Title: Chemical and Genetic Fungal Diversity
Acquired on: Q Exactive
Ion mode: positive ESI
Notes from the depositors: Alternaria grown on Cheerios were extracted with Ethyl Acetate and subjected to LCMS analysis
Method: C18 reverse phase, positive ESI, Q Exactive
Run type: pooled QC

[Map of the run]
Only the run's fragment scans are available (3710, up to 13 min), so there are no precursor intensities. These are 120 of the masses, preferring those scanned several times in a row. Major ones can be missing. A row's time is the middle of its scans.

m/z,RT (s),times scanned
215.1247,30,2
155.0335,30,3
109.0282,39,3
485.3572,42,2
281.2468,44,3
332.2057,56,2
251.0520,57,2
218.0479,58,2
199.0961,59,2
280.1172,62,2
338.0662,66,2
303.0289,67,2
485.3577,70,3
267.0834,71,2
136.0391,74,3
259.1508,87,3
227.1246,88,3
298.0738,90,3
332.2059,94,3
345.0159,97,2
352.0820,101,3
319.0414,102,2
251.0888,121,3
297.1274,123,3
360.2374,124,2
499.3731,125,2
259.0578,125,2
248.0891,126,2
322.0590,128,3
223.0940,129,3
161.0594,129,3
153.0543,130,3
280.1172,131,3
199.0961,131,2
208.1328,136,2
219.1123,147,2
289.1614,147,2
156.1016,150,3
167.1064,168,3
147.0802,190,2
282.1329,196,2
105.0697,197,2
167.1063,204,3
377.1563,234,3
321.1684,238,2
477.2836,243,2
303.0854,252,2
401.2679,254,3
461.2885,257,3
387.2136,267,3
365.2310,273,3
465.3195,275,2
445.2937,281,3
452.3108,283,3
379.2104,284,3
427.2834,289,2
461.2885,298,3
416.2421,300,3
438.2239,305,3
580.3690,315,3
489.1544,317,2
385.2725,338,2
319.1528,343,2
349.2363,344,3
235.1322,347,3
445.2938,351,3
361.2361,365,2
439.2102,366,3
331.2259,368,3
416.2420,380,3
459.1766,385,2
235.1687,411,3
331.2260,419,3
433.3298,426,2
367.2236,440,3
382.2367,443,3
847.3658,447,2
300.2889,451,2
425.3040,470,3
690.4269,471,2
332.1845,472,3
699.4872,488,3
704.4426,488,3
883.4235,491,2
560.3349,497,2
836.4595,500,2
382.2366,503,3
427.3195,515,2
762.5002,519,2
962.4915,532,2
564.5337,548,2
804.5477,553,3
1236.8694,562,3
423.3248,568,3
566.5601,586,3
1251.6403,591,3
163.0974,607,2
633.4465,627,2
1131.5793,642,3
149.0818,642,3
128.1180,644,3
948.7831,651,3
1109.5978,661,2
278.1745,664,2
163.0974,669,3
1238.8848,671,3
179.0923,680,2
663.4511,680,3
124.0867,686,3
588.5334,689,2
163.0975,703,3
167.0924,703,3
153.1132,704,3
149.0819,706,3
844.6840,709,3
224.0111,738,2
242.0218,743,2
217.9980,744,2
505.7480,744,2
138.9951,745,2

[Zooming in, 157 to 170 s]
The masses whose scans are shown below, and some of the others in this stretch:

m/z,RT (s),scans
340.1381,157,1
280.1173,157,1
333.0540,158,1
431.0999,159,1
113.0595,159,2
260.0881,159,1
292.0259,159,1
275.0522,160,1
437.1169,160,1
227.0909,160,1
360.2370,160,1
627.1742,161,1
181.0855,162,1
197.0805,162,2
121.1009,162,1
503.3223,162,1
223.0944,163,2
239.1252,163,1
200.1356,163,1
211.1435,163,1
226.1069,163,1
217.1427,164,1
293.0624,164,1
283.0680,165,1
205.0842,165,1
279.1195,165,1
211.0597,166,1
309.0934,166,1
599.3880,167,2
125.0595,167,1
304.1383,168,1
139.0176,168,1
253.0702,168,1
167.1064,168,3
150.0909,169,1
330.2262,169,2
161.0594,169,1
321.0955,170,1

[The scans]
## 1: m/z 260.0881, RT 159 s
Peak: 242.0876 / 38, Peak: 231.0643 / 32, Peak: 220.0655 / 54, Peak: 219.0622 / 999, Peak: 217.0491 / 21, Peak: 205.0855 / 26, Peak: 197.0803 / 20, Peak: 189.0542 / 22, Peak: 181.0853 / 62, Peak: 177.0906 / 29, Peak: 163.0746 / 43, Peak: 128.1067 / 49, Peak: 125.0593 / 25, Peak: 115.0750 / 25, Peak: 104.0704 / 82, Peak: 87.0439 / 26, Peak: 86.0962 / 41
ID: Tentative composition C12H15NNaO4+. (p = 0.50).
Assigned peaks:
  219.0622: C10H12NaO4+
  181.0853: C10H13O3+
  163.0746: C10H11O2+
  104.0704: C4H10NO2+
  86.0962: C5H12N+

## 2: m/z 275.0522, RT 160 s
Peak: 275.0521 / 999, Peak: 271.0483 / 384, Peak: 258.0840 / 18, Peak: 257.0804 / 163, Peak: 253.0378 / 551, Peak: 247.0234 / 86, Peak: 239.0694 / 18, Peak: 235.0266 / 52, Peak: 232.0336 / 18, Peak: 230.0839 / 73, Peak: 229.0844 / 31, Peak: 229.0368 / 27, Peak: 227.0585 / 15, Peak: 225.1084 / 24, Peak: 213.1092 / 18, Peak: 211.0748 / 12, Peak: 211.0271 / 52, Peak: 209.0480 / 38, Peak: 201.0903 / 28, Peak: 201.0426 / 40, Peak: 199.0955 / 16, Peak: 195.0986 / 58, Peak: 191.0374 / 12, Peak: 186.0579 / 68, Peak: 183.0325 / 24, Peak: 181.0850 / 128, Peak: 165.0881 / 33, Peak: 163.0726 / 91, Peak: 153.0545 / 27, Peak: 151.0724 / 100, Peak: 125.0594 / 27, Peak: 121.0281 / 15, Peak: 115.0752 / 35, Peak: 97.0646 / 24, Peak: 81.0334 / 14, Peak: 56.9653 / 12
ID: Composition C12H12NaO6+; not identified further. A better scan would help confirm this.

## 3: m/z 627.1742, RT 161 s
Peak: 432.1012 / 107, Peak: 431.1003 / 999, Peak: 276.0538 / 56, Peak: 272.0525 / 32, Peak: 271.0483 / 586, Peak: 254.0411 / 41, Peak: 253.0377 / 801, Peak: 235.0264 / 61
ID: Tentative formulas, best first: C29H31N4O10S+ 0.09. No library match.

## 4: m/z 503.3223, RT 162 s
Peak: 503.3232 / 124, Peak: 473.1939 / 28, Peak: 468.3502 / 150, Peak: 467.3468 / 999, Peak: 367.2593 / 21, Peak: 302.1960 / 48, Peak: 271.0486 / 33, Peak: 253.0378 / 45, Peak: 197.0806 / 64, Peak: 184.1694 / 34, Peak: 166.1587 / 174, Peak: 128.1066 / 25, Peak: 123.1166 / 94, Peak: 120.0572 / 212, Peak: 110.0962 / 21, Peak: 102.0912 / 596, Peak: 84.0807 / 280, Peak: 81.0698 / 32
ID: Mass differences fit HCl to 467.3468. By mass alone: 166.1587 C11H20N+, 123.1166 C9H15+, 102.0912 C5H12NO+, 84.0807 C5H10N+. Often a marker: 84.0807 (lysine or pipecolate immonium); isomers are possible. Formula: undetermined. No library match.

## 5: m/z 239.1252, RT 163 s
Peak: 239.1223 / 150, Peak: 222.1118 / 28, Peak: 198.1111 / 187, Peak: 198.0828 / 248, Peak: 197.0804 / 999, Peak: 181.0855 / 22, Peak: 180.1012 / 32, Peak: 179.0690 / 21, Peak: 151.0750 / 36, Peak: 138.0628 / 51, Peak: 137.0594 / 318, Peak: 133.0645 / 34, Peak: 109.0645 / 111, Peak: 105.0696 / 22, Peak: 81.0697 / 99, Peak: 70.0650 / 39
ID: Composition C11H20NaO4+; not identified further. Another ion of the same compound would help confirm this.

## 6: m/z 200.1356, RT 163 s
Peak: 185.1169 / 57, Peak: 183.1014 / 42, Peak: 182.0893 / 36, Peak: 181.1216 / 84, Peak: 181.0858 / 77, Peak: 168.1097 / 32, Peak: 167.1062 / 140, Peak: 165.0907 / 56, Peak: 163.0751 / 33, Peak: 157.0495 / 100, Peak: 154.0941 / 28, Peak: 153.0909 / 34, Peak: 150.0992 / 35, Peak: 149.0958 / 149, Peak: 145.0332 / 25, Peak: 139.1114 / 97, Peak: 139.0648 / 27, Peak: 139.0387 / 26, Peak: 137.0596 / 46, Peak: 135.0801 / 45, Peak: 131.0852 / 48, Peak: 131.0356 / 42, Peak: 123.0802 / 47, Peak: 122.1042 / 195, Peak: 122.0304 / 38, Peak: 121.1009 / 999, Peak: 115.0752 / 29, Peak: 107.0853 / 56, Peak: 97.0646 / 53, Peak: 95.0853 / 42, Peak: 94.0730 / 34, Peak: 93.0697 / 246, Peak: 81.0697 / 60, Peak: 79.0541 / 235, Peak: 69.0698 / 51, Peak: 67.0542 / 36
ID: Ion C11H19O3+, likely [M+H]+ of C11H18O3; structure open. The selected precursor is its M+1 isotope peak. (p = 0.89)

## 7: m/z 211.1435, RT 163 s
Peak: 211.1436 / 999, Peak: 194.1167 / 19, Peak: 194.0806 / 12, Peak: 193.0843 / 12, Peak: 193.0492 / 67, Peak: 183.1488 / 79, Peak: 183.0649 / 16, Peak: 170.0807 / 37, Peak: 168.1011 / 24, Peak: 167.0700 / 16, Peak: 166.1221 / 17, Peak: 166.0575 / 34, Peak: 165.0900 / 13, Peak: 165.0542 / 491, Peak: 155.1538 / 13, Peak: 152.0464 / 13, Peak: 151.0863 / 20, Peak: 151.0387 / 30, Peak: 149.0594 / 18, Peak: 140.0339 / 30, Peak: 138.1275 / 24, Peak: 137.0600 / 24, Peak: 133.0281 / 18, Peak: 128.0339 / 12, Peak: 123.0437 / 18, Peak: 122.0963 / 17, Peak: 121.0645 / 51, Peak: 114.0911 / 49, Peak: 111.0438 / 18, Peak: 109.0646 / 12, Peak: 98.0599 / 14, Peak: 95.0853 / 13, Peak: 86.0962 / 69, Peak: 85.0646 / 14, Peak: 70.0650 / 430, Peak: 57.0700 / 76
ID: Ion C11H19N2O2+, likely [M+H]+ of C11H18N2O2; structure open. (p = 0.95).
Candidates for C11H18N2O2 [M+H]+, with the chance of each:
  Cyclo(proline-leucine), CC(C)CC1NC(=O)C2CCCN2C1=O (28%)
  none of these (72%)
Assigned peaks:
  211.1436: C11H19N2O2+ (precursor)
  183.1488: C10H19N2O+
  168.1011: C9H14NO2+
  151.0863: C8H11N2O+
  138.1275: C9H16N+
  137.0600: C8H9O2+
  121.0645: C8H9O+
  114.0911: C6H12NO+
  86.0962: C5H12N+
  70.0650: C4H8N+
  57.0700: C4H9+

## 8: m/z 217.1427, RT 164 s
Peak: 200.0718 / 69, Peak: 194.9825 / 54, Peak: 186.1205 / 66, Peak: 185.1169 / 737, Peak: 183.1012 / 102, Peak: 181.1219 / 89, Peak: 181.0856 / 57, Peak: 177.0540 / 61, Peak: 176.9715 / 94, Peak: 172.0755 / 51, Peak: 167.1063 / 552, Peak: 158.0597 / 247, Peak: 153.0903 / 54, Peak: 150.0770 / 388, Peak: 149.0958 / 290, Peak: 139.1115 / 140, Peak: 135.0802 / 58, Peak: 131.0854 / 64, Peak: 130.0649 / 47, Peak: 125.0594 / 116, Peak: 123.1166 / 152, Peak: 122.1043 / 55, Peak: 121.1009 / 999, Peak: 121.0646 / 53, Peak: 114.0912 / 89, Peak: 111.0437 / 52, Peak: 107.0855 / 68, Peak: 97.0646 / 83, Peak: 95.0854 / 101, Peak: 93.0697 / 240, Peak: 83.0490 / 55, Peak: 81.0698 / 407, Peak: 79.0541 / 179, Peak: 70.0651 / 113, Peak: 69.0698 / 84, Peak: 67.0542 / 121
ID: Mass differences fit CH4O to 185.1169. By mass alone: 139.1115 C9H15O+, 123.1166 C9H15+, 97.0646 C6H9O+, 95.0854 C7H11+, 83.0490 C5H7O+, 81.0698 C6H9+, 70.0651 C4H8N+, 69.0698 C5H9+, 67.0542 C5H7+. Formula: undetermined. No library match.

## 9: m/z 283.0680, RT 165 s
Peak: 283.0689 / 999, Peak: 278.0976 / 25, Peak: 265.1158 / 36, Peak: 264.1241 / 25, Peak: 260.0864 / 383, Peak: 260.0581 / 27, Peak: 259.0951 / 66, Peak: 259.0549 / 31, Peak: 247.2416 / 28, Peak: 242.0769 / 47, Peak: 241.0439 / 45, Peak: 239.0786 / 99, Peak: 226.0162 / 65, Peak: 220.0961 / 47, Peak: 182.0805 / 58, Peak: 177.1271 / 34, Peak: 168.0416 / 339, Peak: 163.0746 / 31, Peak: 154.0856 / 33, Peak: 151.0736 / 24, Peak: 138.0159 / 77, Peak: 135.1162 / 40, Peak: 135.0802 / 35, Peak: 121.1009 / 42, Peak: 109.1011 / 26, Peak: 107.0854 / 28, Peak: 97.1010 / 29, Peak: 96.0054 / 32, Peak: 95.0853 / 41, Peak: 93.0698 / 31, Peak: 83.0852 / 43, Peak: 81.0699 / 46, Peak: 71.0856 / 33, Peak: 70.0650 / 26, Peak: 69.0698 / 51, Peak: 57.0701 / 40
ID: Tentative composition C13H12N2NaO4+. A better scan would help confirm this.

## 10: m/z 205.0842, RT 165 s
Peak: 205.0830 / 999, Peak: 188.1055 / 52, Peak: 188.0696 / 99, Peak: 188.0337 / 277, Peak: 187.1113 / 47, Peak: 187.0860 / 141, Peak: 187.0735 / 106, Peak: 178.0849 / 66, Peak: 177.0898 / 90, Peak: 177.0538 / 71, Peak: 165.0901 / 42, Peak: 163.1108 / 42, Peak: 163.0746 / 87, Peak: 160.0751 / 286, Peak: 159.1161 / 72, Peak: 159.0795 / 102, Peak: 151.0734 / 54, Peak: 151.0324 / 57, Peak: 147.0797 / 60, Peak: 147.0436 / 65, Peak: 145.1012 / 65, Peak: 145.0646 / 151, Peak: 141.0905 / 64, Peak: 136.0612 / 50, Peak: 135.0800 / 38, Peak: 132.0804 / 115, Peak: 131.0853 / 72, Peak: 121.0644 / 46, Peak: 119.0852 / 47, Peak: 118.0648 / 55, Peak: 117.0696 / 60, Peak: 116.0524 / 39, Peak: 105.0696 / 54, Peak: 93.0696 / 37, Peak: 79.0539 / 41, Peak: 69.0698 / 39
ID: Mass differences fit H2O to 187.0735, CO to 177.0898, C2H2O to 163.0746, CH2O2 to 159.0795. By mass alone: 145.1012 C11H13+, 141.0905 C8H13O2+, 136.0612 C5H6N5+, 135.0800 C9H11O+, 132.0804 C9H10N+, 131.0853 C10H11+, 121.0644 C8H9O+, 119.0852 C9H11+, 117.0696 C9H9+, 105.0696 C8H9+, 93.0696 C7H9+, 79.0539 C6H7+, 69.0698 C5H9+. Often a marker: 136.0612 (protonated adenine); isomers are possible. Formula: undetermined. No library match.

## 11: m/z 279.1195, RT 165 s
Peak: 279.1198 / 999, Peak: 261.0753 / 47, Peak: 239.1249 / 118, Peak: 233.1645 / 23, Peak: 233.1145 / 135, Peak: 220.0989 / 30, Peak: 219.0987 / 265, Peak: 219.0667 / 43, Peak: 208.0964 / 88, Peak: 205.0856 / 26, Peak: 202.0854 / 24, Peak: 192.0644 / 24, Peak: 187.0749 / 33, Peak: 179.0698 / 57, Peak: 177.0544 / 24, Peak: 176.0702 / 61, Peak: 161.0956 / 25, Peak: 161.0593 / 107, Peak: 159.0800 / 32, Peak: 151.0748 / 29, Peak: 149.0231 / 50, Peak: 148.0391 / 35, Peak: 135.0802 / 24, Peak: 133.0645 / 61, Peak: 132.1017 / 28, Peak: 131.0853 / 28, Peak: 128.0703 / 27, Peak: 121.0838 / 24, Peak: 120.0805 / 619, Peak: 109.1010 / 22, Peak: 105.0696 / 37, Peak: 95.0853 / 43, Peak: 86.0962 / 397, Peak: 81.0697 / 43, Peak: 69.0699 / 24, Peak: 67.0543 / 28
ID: Mass differences fit CH2O2 to 233.1145, C2H4O2 to 219.0987. By mass alone: 120.0805 C8H10N+, 105.0696 C8H9+, 95.0853 C7H11+, 86.0962 C5H12N+, 81.0697 C6H9+. Often a marker: 120.0805 (phenylalanine immonium), 86.0962 (leucine or isoleucine immonium); isomers are possible. Formula: undetermined. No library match.

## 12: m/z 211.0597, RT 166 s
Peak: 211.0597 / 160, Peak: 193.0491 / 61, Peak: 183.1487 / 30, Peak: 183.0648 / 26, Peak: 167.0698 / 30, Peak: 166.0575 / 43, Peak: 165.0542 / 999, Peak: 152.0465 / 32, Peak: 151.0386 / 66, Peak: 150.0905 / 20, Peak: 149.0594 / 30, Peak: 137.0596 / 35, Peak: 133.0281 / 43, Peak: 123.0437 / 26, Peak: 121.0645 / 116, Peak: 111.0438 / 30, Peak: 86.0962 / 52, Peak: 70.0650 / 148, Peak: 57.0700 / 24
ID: Mass differences fit CH2O2 to 165.0542. By mass alone: 121.0645 C8H9O+. Formula: undetermined. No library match.

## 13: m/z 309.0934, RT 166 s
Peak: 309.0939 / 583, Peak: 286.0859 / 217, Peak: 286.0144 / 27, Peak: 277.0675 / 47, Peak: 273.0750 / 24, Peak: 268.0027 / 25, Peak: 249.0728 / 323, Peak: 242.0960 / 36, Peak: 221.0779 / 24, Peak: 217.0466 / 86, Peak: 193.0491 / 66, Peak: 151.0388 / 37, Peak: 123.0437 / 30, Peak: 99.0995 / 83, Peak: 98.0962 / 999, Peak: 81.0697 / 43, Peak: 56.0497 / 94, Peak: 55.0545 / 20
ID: Ion C13H18NaO7+, likely [M+Na]+ of C13H18O7; structure open.

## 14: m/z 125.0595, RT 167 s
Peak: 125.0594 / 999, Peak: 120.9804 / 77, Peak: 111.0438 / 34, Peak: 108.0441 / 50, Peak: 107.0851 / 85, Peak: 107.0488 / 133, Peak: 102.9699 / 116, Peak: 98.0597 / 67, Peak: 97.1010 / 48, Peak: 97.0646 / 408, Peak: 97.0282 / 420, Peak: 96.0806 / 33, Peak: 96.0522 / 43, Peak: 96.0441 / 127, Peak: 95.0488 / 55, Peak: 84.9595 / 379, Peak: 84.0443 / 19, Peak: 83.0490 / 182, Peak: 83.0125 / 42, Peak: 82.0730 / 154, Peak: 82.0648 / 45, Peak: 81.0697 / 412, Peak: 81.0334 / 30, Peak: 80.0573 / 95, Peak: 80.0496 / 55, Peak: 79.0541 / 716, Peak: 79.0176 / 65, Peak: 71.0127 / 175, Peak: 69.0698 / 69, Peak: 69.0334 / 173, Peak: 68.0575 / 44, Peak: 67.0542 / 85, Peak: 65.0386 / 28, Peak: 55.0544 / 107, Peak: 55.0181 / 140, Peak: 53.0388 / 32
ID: Ion C7H9O2+, likely [M+H]+ of C7H8O2; structure open. (p = 0.75).
Assigned peaks:
  125.0594: C7H9O2+ (precursor)
  111.0438: C6H7O2+
  107.0488: C7H7O+
  97.0646: C6H9O+
  97.0282: C5H5O2+
  95.0488: C6H7O+
  83.0490: C5H7O+
  83.0125: C4H3O2+
  81.0697: C6H9+
  81.0334: C5H5O+
  79.0541: C6H7+
  79.0176: C5H3O+
  71.0127: C3H3O2+
  69.0698: C5H9+
  69.0334: C4H5O+
  67.0542: C5H7+
  55.0544: C4H7+
  55.0181: C3H3O+
  53.0388: C4H5+

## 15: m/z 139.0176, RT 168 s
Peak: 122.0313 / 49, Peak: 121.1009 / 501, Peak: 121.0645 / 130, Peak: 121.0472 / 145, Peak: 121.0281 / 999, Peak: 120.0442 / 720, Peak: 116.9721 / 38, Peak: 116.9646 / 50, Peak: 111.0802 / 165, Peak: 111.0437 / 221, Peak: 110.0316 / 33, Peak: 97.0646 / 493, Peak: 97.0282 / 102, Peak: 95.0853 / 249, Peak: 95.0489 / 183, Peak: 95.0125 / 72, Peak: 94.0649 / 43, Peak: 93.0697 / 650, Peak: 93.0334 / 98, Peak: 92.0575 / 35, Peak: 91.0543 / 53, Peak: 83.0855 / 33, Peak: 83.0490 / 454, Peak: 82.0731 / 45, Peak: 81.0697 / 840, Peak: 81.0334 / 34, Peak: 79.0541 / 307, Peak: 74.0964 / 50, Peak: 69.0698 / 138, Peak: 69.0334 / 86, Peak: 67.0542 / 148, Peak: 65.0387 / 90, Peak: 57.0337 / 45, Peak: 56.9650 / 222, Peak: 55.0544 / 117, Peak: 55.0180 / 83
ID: By mass alone: 65.0387 C5H5+, 55.0544 C4H7+. Formula: undetermined. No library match.

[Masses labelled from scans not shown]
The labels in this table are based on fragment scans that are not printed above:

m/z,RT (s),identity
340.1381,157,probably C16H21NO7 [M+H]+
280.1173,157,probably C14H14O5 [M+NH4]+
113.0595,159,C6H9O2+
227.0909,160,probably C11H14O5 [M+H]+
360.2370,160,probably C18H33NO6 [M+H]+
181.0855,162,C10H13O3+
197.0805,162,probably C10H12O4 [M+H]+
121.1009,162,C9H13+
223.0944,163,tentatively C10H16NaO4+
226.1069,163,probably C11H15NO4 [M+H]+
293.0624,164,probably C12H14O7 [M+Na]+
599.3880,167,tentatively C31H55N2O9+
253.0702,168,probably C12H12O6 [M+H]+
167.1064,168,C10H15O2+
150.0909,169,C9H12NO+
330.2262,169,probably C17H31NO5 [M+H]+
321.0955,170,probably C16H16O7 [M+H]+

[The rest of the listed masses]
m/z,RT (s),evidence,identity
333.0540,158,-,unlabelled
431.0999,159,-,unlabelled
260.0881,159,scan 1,tentatively C12H15NNaO4+
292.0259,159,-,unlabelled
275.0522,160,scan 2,probably C12H12NaO6+
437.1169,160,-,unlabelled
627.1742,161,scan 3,unlabelled
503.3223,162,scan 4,unlabelled
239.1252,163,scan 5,probably C11H20NaO4+
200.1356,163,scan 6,perhaps an isotope peak of C11H19O3+
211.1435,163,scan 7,probably C11H18N2O2 [M+H]+
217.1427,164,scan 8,unlabelled
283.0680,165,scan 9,tentatively C13H12N2NaO4+
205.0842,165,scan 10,unlabelled
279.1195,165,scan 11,unlabelled
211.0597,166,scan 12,unlabelled
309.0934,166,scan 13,probably C13H18O7 [M+Na]+
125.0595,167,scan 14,probably C7H8O2 [M+H]+
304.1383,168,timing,probably [M+NH4]+ of the molecule that gives 309.0934 (C13H18O7)
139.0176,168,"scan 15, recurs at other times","unlabelled (perhaps background, or a peak's tail)"
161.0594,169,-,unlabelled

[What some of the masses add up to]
- At 166 s, 2 masses probably come from one molecule, C13H18O7: 309.0934 [M+Na]+ and 304.1383 [M+NH4]+.